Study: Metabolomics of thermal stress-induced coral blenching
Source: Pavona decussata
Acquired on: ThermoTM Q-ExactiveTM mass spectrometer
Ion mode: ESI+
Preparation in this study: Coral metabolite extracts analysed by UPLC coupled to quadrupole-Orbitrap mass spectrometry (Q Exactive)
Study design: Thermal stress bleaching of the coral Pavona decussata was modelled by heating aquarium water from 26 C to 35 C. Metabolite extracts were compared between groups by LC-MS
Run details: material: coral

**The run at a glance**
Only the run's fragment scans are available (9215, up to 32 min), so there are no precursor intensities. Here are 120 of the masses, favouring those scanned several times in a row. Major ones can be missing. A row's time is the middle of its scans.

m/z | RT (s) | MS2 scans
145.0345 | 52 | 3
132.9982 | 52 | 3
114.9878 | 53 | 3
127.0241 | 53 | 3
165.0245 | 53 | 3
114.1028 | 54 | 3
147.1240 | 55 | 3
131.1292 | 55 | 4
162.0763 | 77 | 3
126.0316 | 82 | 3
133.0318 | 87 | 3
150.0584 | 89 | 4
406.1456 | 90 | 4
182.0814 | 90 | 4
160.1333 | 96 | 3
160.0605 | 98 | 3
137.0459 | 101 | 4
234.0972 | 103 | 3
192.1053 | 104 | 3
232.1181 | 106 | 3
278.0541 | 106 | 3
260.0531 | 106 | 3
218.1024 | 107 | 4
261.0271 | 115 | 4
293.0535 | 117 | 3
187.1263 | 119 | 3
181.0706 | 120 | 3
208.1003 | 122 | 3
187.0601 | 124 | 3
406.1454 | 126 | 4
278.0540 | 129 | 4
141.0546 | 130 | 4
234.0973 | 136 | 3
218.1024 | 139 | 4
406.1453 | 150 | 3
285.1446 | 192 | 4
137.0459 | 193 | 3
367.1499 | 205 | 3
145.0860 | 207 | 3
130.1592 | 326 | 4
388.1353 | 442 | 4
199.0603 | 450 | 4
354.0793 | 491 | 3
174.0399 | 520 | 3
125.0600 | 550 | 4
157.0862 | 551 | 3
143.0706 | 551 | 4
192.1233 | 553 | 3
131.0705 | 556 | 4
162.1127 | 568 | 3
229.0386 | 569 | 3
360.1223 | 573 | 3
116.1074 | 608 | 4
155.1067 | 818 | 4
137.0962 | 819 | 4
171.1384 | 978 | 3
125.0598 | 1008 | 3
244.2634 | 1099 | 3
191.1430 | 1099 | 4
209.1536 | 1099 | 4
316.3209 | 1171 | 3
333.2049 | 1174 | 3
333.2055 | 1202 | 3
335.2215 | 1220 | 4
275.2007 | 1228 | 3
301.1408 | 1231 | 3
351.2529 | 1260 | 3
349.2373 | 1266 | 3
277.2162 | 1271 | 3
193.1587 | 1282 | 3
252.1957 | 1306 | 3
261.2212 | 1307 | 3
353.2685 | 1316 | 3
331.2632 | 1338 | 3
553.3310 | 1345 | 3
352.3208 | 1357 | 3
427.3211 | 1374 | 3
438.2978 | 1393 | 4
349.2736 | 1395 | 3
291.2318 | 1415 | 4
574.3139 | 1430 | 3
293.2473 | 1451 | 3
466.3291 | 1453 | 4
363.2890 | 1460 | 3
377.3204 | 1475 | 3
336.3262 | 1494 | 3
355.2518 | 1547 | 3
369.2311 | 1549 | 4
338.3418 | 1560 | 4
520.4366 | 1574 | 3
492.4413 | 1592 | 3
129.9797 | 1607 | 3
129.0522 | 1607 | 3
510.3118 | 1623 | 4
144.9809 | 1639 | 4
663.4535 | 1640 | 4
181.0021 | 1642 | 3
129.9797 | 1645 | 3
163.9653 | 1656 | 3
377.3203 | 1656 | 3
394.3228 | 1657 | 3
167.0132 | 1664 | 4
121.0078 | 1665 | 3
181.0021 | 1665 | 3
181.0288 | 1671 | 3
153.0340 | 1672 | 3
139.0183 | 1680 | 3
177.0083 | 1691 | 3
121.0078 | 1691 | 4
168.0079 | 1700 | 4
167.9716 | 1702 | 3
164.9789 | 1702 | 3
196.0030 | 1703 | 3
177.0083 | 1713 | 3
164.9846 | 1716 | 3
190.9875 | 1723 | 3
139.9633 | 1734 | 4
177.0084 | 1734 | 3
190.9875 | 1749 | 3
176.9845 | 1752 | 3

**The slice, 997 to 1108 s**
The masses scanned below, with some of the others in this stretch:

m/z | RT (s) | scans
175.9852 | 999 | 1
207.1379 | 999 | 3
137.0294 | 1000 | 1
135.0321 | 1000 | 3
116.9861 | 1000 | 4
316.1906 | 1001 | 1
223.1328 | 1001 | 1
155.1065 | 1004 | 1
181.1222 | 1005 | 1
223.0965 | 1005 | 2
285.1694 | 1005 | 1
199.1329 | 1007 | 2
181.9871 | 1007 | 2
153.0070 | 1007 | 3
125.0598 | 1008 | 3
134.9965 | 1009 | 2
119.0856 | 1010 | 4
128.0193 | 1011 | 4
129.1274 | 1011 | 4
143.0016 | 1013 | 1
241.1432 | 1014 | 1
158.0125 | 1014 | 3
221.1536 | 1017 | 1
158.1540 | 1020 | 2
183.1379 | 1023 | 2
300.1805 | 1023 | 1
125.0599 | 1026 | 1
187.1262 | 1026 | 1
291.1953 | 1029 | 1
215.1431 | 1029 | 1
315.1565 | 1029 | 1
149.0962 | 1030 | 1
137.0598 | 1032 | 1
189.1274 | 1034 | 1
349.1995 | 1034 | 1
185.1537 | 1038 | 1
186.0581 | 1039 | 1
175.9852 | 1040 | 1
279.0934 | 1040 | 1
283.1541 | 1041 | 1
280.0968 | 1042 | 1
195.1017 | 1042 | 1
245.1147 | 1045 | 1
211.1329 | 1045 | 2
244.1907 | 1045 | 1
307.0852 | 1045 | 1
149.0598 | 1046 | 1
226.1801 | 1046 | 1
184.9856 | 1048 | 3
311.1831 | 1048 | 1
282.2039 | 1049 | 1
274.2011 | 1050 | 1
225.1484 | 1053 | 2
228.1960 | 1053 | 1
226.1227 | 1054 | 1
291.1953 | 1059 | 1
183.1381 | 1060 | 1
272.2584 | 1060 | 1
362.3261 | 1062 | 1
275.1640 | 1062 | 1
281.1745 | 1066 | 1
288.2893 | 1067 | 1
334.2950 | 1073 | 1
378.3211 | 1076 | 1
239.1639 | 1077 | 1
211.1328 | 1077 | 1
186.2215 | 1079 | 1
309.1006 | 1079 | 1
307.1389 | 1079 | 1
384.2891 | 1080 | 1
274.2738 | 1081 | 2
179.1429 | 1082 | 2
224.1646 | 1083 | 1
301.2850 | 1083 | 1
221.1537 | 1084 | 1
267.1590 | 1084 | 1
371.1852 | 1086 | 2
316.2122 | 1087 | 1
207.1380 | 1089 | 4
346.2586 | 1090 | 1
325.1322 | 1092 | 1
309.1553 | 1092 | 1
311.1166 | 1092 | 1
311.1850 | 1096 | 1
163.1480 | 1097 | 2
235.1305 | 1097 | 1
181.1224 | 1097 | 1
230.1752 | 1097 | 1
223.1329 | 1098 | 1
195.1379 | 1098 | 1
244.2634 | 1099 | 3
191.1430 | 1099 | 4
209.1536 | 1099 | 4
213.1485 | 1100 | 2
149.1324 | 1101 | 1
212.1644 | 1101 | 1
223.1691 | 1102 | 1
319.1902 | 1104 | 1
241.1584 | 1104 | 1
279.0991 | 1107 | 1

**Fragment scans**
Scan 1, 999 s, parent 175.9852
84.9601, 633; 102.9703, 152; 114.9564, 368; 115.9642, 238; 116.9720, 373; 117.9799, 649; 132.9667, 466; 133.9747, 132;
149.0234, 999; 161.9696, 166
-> Likely inorganic or metal-containing ion.

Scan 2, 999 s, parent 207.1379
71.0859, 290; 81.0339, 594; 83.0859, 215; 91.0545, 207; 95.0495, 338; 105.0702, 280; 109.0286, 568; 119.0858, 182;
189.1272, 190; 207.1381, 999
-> The ion is C13H19O2+.
Peak assignments: 71.0859 = C5H11+; 81.0339 = C5H5O+; 83.0859 = C6H11+; 91.0545 = C7H7+; 95.0495 = C6H7O+; 105.0702 = C8H9+; 109.0286 = C6H5O2+ (loss of C7H14); 119.0858 = C9H11+ (loss of C4H8O2); 189.1272 = C13H17O+ (loss of H2O); 207.1381 = precursor

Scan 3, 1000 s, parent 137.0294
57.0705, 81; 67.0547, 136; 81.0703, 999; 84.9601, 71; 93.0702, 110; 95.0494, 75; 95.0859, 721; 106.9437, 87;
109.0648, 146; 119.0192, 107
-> Mass differences fit H2O to 119.0192.

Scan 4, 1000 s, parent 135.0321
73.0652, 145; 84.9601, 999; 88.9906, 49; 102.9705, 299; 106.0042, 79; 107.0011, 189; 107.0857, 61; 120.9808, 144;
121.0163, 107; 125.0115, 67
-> Probably not a sample metabolite as such: magnesium adduct ion, MgC3H11O2S+.

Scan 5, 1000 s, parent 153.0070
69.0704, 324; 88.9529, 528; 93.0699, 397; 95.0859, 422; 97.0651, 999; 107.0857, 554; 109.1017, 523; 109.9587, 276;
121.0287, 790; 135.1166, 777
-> Unknown.

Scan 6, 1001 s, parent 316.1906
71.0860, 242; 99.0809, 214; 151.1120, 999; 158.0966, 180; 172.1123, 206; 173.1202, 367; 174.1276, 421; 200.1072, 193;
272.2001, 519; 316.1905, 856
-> Ion C19H26NO3+, likely [M+H]+ of C19H25NO3; structure open.
Peak assignments: 71.0860 = C5H11+; 99.0809 = C6H11O+; 151.1120 = C10H15O+; 158.0966 = C11H12N+; 172.1123 = C12H14N+; 173.1202 = C12H15N+•; 174.1276 = C12H16N+; 200.1072 = C13H14NO+; 316.1905 = precursor

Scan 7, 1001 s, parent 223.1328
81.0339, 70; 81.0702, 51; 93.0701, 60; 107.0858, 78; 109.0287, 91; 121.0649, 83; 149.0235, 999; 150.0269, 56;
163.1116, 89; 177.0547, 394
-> The ion is C13H19O3+. Much of the strong signal is not assigned to this ion.

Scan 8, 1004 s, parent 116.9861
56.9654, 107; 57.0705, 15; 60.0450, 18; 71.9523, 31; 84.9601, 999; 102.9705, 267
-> Likely inorganic or metal-containing ion.

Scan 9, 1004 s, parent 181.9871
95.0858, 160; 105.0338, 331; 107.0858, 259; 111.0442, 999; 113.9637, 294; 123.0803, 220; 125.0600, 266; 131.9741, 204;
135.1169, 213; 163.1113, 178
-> Probably not a sample metabolite as such: iron adduct ion, FeC3H10O5+. This scan alone may not settle the call.

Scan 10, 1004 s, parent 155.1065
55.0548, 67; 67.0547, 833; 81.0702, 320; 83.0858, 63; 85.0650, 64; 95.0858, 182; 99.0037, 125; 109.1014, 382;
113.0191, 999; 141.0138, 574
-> Ion C9H15O2+, likely [M+H]+ of C9H14O2; structure open.
Candidates for C9H14O2 [M+H]+, with the chance of each: 5-pentyl-3H-furan-2-one, CCCCCC1=CCC(=O)O1: 0.12; none of these: 0.88
Peak assignments: 55.0548 = C4H7+; 67.0547 = C5H7+ (loss of C4H8O2); 81.0702 = C6H9+ (loss of C3H6O2); 83.0858 = C6H11+ (loss of C3H4O2); 85.0650 = C5H9O+ (loss of C4H6O); 95.0858 = C7H11+ (loss of C2H4O2); 109.1014 = C8H13+ (loss of CH2O2)

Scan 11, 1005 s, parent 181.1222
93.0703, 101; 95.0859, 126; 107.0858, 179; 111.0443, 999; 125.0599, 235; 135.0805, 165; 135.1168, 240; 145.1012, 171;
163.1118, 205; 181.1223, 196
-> The ion is C11H17O2+.
Peak assignments: 93.0703 = C7H9+ (loss of C4H8O2); 95.0859 = C7H11+ (loss of C4H6O2); 107.0858 = C8H11+ (loss of C3H6O2); 111.0443 = C6H7O2+ (loss of C5H10); 125.0599 = C7H9O2+ (loss of C4H8); 135.0805 = C9H11O+ (loss of C2H6O); 135.1168 = C10H15+ (loss of CH2O2); 145.1012 = C11H13+ (loss of 2 H2O); 163.1118 = C11H15O+ (loss of H2O); 181.1223 = precursor

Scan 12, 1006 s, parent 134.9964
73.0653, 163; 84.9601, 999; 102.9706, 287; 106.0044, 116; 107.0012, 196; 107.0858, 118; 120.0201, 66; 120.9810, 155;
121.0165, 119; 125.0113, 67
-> Likely metal adduct ion.

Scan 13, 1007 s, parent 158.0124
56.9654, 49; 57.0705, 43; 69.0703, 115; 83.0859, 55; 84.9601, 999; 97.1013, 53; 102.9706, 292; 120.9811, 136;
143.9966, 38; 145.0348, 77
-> Probably not a sample metabolite as such: calcium adduct ion, CaC4H8NO3+.

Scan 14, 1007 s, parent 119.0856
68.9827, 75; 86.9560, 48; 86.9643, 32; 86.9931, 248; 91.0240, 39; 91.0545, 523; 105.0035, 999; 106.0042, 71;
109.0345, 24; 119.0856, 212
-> Tentative composition C9H11+. Possibly formed in the source. Much of the strong signal is not assigned to this ion.

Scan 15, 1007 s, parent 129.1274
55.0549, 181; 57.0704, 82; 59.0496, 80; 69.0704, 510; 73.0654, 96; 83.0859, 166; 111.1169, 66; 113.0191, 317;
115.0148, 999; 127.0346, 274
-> Ion C8H17O+, likely [M+H]+ of C8H16O; structure open. Much of the strong signal is not assigned to this ion.

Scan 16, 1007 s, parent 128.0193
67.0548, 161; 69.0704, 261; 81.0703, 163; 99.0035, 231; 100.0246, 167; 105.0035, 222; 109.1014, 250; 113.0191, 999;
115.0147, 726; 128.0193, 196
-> Mass differences fit CO to 100.0246.

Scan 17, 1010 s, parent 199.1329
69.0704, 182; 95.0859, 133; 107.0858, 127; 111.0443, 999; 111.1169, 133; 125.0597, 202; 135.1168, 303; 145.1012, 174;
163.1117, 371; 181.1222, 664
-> The ion is C11H19O3+.
Peak assignments: 69.0704 = C5H9+; 95.0859 = C7H11+; 107.0858 = C8H11+ (loss of C3H8O3); 111.0443 = C6H7O2+ (loss of C5H12O); 111.1169 = C8H15+ (loss of C3H4O3); 125.0597 = C7H9O2+ (loss of C4H10O); 135.1168 = C10H15+ (loss of CH2O2 + H2O); 145.1012 = C11H13+ (loss of 3 H2O); 163.1117 = C11H15O+ (loss of 2 H2O); 181.1222 = C11H17O2+ (loss of H2O)

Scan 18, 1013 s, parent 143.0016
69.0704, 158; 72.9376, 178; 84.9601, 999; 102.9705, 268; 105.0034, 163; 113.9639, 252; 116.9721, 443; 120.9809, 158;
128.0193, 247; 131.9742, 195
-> Likely inorganic or metal-containing ion.

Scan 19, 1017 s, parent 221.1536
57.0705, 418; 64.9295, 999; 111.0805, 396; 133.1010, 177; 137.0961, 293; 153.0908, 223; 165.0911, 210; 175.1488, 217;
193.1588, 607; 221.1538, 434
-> Ion C14H21O2+, likely [M+H]+ of C14H20O2; structure open.
Candidates for C14H20O2 [M+H]+, with the chance of each: 2,6-Di-tert-butyl-1,4-benzoquinone, CC(C)(C)C1=CC(=O)C=C(C(C)(C)C)C1=O: 0.14; 3,5-Di-tert-butyl-o-benzoquinone, CC(C)(C)C1=CC(=O)C(=O)C(C(C)(C)C)=C1: 0.07; CC(C)(C)C1=CC(=O)C(C(C)(C)C)=CC1=O: 0.05; none of these: 0.74
Peak assignments: 57.0705 = C4H9+; 111.0805 = C7H11O+; 133.1010 = C10H13+ (loss of C4H8O2); 137.0961 = C9H13O+ (loss of C5H8O); 153.0908 = C9H13O2+ (loss of C5H8); 165.0911 = C10H13O2+ (loss of C4H8); 175.1488 = C13H19+ (loss of CH2O2); 193.1588 = C13H21O+ (loss of CO); 221.1538 = precursor

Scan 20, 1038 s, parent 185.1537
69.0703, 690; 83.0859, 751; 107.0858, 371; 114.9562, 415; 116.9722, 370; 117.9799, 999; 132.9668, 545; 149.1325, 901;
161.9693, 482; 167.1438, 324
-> Ion C11H21O2+, likely [M+H]+ of C11H20O2; structure open.
Peak assignments: 69.0703 = C5H9+; 83.0859 = C6H11+; 107.0858 = C8H11+; 149.1325 = C11H17+ (loss of 2 H2O); 167.1438 = C11H19O+ (loss of H2O)

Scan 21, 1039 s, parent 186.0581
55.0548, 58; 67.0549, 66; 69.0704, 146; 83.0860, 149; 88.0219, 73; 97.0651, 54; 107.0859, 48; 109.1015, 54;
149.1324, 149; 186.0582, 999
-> Tentative composition C8H12NO2S+. The call may need more than this one scan.
Peak assignments: 55.0548 = C4H7+; 67.0549 = C5H7+; 69.0704 = C5H9+; 83.0860 = C6H11+; 88.0219 = C3H6NS+ (loss of C5H6O2); 97.0651 = C6H9O+ (loss of C2H3NOS); 107.0859 = C8H11+ (loss of HNO2S); 186.0582 = precursor

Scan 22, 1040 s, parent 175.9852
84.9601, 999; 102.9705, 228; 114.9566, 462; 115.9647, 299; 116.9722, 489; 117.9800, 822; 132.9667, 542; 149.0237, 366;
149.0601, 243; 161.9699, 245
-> Likely inorganic or metal-containing ion.

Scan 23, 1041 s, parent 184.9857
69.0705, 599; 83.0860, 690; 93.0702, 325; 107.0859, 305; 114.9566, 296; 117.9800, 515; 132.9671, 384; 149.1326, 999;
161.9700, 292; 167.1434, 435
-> Likely inorganic or metal-containing ion. This scan alone may not settle the call.

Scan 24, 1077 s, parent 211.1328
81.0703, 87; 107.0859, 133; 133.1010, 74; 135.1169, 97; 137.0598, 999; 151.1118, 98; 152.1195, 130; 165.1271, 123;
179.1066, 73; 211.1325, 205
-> The ion is C12H19O3+.
Peak assignments: 81.0703 = C6H9+; 107.0859 = C8H11+; 133.1010 = C10H13+ (loss of C2H6O3); 135.1169 = C10H15+ (loss of C2H4O3); 137.0598 = C8H9O2+ (loss of C4H10O); 151.1118 = C10H15O+ (loss of C2H4O2); 165.1271 = C11H17O+ (loss of CH2O2); 179.1066 = C11H15O2+ (loss of CH4O); 211.1325 = precursor

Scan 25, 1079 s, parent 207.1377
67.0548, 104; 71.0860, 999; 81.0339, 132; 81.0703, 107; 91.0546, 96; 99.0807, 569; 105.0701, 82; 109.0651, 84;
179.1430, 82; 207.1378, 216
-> The ion is C13H19O2+.
Peak assignments: 67.0548 = C5H7+; 71.0860 = C5H11+; 81.0339 = C5H5O+; 81.0703 = C6H9+; 91.0546 = C7H7+; 99.0807 = C6H11O+; 105.0701 = C8H9+; 109.0651 = C7H9O+ (loss of C6H10O); 179.1430 = C12H19O+ (loss of CO); 207.1378 = precursor

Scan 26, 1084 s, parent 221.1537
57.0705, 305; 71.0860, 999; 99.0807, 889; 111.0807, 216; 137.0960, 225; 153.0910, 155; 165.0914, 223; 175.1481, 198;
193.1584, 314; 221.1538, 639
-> The ion is C14H21O2+.
Peak assignments: 57.0705 = C4H9+; 71.0860 = C5H11+; 99.0807 = C6H11O+; 111.0807 = C7H11O+; 137.0960 = C9H13O+ (loss of C5H8O); 153.0910 = C9H13O2+ (loss of C5H8); 165.0914 = C10H13O2+ (loss of C4H8); 175.1481 = C13H19+ (loss of CH2O2); 193.1584 = C13H21O+ (loss of CO); 221.1538 = precursor

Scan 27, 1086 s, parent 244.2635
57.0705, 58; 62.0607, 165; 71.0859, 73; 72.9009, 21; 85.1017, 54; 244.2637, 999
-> Ion C15H34NO+, likely [M+H]+ of C15H33NO; structure open.
Candidates for C15H33NO [M+H]+, with the chance of each: 2-(tridecan-2-ylamino)ethanol, CCCCCCCCCCCC(C)NCCO: 0.16; none of these: 0.84
Peak assignments: 57.0705 = C4H9+; 62.0607 = C2H8NO+; 71.0859 = C5H11+; 85.1017 = C6H13+; 244.2637 = precursor

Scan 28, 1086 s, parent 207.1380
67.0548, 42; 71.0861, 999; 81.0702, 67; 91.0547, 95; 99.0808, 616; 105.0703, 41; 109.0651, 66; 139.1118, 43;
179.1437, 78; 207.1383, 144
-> The ion is C13H19O2+.
Peak assignments: 67.0548 = C5H7+; 71.0861 = C5H11+; 81.0702 = C6H9+; 91.0547 = C7H7+; 99.0808 = C6H11O+; 105.0703 = C8H9+; 109.0651 = C7H9O+ (loss of C6H10O); 139.1118 = C9H15O+ (loss of C4H4O); 179.1437 = C12H19O+ (loss of CO); 207.1383 = precursor

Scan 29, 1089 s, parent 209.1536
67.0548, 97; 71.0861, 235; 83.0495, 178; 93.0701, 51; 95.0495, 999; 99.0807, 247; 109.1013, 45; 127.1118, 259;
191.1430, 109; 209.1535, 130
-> The ion is C13H21O2+.
Peak assignments: 67.0548 = C5H7+; 71.0861 = C5H11+; 83.0495 = C5H7O+; 93.0701 = C7H9+; 95.0495 = C6H7O+; 99.0807 = C6H11O+; 109.1013 = C8H13+; 127.1118 = C8H15O+ (loss of C5H6O); 191.1430 = C13H19O+ (loss of H2O); 209.1535 = precursor

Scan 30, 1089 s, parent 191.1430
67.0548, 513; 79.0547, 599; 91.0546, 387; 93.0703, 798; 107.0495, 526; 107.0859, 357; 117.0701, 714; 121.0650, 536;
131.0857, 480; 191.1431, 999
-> The ion is C13H19O+.
Peak assignments: 67.0548 = C5H7+; 79.0547 = C6H7+; 91.0546 = C7H7+; 93.0703 = C7H9+ (loss of C6H10O); 107.0495 = C7H7O+ (loss of C6H12); 107.0859 = C8H11+ (loss of C5H8O); 117.0701 = C9H9+ (loss of C4H10O); 121.0650 = C8H9O+ (loss of C5H10); 131.0857 = C10H11+ (loss of C3H8O); 191.1431 = precursor

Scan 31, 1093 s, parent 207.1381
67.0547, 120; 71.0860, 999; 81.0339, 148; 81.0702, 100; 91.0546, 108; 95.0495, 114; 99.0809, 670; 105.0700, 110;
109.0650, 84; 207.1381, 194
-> The ion is C13H19O2+.
Peak assignments: 67.0547 = C5H7+; 71.0860 = C5H11+; 81.0339 = C5H5O+; 81.0702 = C6H9+; 91.0546 = C7H7+; 95.0495 = C6H7O+; 99.0809 = C6H11O+; 105.0700 = C8H9+; 109.0650 = C7H9O+ (loss of C6H10O); 207.1381 = precursor

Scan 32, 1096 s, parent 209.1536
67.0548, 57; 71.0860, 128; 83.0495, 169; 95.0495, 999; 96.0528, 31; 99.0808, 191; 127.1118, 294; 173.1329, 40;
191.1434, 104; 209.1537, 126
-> The ion is C13H21O2+.
Peak assignments: 67.0548 = C5H7+; 71.0860 = C5H11+; 83.0495 = C5H7O+; 95.0495 = C6H7O+; 99.0808 = C6H11O+; 127.1118 = C8H15O+ (loss of C5H6O); 191.1434 = C13H19O+ (loss of H2O); 209.1537 = precursor

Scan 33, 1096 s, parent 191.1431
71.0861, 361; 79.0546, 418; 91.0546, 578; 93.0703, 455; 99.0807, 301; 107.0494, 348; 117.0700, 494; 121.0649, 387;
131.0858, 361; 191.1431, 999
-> The ion is C13H19O+.
Peak assignments: 71.0861 = C5H11+; 79.0546 = C6H7+; 91.0546 = C7H7+; 93.0703 = C7H9+ (loss of C6H10O); 99.0807 = C6H11O+ (loss of C7H8); 107.0494 = C7H7O+ (loss of C6H12); 117.0700 = C9H9+ (loss of C4H10O); 121.0649 = C8H9O+ (loss of C5H10); 131.0858 = C10H11+ (loss of C3H8O); 191.1431 = precursor

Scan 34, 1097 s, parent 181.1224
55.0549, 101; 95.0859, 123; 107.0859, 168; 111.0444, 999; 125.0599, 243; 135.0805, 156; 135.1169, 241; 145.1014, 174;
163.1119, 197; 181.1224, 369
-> The ion is C11H17O2+.
Peak assignments: 55.0549 = C4H7+; 95.0859 = C7H11+ (loss of C4H6O2); 107.0859 = C8H11+ (loss of C3H6O2); 111.0444 = C6H7O2+ (loss of C5H10); 125.0599 = C7H9O2+ (loss of C4H8); 135.0805 = C9H11O+ (loss of C2H6O); 135.1169 = C10H15+ (loss of CH2O2); 145.1014 = C11H13+ (loss of 2 H2O); 163.1119 = C11H15O+ (loss of H2O); 181.1224 = precursor

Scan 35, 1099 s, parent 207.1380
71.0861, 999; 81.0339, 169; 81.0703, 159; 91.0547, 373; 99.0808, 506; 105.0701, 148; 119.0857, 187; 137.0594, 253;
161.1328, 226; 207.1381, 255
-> The ion is C13H19O2+.
Peak assignments: 71.0861 = C5H11+; 81.0339 = C5H5O+; 81.0703 = C6H9+; 91.0547 = C7H7+; 99.0808 = C6H11O+; 105.0701 = C8H9+; 119.0857 = C9H11+ (loss of C4H8O2); 137.0594 = C8H9O2+ (loss of C5H10); 161.1328 = C12H17+ (loss of CH2O2); 207.1381 = precursor

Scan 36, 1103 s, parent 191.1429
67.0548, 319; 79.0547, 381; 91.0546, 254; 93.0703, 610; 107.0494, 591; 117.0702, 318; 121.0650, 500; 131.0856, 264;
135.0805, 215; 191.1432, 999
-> The ion is C13H19O+.
Peak assignments: 67.0548 = C5H7+; 79.0547 = C6H7+; 91.0546 = C7H7+; 93.0703 = C7H9+ (loss of C6H10O); 107.0494 = C7H7O+ (loss of C6H12); 117.0702 = C9H9+ (loss of C4H10O); 121.0650 = C8H9O+ (loss of C5H10); 131.0856 = C10H11+ (loss of C3H8O); 135.0805 = C9H11O+ (loss of C4H8); 191.1432 = precursor

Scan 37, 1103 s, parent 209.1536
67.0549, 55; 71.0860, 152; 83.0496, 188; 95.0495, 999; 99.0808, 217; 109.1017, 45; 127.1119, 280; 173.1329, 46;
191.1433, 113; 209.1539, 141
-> The ion is C13H21O2+.
Peak assignments: 67.0549 = C5H7+; 71.0860 = C5H11+; 83.0496 = C5H7O+; 95.0495 = C6H7O+; 99.0808 = C6H11O+; 109.1017 = C8H13+; 127.1119 = C8H15O+ (loss of C5H6O); 173.1329 = C13H17+ (loss of 2 H2O); 191.1433 = C13H19O+ (loss of H2O); 209.1539 = precursor

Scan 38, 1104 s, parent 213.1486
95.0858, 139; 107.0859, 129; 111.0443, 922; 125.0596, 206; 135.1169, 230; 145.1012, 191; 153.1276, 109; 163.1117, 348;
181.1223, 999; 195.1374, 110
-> The ion is C12H21O3+.
Peak assignments: 95.0858 = C7H11+; 107.0859 = C8H11+; 111.0443 = C6H7O2+; 125.0596 = C7H9O2+ (loss of C5H12O); 135.1169 = C10H15+ (loss of C2H6O3); 145.1012 = C11H13+; 153.1276 = C10H17O+ (loss of C2H4O2); 163.1117 = C11H15O+; 181.1223 = C11H17O2+ (loss of CH4O)

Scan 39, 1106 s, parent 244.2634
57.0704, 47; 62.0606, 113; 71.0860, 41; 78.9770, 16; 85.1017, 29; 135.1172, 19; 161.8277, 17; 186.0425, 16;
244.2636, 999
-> Ion C15H34NO+, likely [M+H]+ of C15H33NO; structure open.
Candidates for C15H33NO [M+H]+, with the chance of each: 2-(tridecan-2-ylamino)ethanol, CCCCCCCCCCCC(C)NCCO: 0.15; none of these: 0.85
Peak assignments: 57.0704 = C4H9+; 62.0606 = C2H8NO+; 71.0860 = C5H11+; 85.1017 = C6H13+; 244.2636 = precursor

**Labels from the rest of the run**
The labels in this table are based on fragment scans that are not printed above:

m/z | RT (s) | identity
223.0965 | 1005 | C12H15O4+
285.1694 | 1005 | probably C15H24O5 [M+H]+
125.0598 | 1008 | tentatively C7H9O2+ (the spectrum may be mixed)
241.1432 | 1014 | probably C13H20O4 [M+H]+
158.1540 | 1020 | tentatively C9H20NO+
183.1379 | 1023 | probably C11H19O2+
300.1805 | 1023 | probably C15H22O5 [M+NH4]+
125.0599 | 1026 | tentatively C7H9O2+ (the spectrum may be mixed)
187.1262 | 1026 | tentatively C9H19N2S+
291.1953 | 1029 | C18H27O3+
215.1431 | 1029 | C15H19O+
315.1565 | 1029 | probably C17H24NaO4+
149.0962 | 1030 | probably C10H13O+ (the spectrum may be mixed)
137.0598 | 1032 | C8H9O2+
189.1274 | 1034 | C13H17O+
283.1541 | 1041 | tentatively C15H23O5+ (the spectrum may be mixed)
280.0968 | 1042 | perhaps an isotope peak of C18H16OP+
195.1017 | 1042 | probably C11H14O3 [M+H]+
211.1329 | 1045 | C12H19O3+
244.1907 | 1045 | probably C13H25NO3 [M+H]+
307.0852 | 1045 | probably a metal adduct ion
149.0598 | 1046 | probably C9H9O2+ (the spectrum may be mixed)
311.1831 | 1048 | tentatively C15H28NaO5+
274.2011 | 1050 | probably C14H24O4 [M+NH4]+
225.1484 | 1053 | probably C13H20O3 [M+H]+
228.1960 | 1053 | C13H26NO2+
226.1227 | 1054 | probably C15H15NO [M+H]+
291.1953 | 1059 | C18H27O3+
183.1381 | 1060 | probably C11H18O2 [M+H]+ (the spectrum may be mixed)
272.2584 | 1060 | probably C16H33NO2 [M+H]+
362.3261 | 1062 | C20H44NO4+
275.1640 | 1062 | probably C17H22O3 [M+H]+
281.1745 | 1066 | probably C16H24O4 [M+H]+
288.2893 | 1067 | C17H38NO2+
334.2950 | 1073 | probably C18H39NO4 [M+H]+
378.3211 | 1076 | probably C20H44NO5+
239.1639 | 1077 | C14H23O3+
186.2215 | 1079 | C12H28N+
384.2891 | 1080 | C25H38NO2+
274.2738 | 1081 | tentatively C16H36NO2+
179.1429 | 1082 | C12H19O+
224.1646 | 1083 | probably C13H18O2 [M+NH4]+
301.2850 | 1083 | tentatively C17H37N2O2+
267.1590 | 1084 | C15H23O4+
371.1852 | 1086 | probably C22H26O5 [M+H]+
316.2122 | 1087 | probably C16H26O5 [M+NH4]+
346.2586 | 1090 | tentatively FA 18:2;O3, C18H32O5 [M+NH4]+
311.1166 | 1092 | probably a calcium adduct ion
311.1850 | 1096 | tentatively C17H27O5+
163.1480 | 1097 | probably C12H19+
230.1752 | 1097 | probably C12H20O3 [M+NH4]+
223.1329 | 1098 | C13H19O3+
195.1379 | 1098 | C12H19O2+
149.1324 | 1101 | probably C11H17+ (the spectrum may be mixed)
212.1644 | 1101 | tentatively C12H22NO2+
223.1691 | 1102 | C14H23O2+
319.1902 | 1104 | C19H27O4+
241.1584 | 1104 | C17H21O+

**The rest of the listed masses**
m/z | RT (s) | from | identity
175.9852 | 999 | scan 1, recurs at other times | probably an inorganic or metal-containing ion (perhaps background, or a peak's tail)
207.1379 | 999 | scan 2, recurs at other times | C13H19O2+ (perhaps background, or a peak's tail)
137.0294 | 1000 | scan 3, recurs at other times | not assigned (perhaps background, or a peak's tail)
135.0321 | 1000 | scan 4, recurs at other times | probably a magnesium adduct ion (perhaps background, or a peak's tail)
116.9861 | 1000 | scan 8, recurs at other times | probably an inorganic or metal-containing ion (perhaps background, or a peak's tail)
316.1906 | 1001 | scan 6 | probably C19H25NO3 [M+H]+
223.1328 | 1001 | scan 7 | probably C13H19O3+ (the spectrum may be mixed)
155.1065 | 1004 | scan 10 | probably C9H14O2 [M+H]+
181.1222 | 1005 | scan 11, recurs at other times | C11H17O2+ (perhaps background, or a peak's tail)
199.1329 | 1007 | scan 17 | C11H19O3+
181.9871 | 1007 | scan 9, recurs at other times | probably an iron adduct ion (perhaps background, or a peak's tail)
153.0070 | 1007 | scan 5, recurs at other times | not assigned (perhaps background, or a peak's tail)
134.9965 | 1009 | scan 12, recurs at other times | probably a metal adduct ion (perhaps background, or a peak's tail)
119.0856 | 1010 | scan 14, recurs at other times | tentatively C9H11+ (the spectrum may be mixed) (perhaps background, or a peak's tail)
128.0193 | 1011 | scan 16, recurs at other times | not assigned (perhaps background, or a peak's tail)
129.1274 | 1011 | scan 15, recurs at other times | probably C8H16O [M+H]+ (the spectrum may be mixed) (perhaps background, or a peak's tail)
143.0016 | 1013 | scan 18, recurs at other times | probably an inorganic or metal-containing ion (perhaps background, or a peak's tail)
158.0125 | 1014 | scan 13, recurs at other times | probably a calcium adduct ion (perhaps background, or a peak's tail)
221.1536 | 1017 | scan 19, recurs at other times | probably C14H20O2 [M+H]+ (perhaps background, or a peak's tail)
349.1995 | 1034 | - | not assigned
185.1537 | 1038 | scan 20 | probably C11H20O2 [M+H]+
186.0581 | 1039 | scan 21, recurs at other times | tentatively C8H12NO2S+ (perhaps background, or a peak's tail)
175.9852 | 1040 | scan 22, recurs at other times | probably an inorganic or metal-containing ion (perhaps background, or a peak's tail)
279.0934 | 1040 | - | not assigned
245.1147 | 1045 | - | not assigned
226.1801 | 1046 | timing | probably [M+H-H2O]+ of the molecule that gives 244.1907 (C13H25NO3)
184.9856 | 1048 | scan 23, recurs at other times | probably an inorganic or metal-containing ion (perhaps background, or a peak's tail)
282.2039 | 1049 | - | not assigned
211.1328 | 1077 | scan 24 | C12H19O3+
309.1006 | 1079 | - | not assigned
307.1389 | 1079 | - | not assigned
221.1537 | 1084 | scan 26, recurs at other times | C14H21O2+ (perhaps background, or a peak's tail)
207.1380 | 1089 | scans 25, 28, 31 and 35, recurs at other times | C13H19O2+ (perhaps background, or a peak's tail)
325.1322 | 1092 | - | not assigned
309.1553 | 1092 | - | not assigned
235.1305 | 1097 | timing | probably [M+Na]+ of the molecule that gives 230.1752 (C12H20O3)
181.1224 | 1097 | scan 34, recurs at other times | C11H17O2+ (perhaps background, or a peak's tail)
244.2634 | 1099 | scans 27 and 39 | probably C15H33NO [M+H]+
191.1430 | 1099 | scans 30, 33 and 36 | C13H19O+
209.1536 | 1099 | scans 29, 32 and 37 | C13H21O2+
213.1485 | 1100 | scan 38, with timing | probably [M+H]+ of the molecule that gives 230.1752 (C12H20O3)
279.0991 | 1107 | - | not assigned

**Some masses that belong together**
- At 1045 s, 2 masses probably come from one molecule, C13H25NO3: 244.1907 [M+H]+ and 226.1801 [M+H-H2O]+.
- At 1097 s, 3 masses probably come from one molecule, C12H20O3: 230.1752 [M+NH4]+, 213.1485 [M+H]+ and 235.1305 [M+Na]+.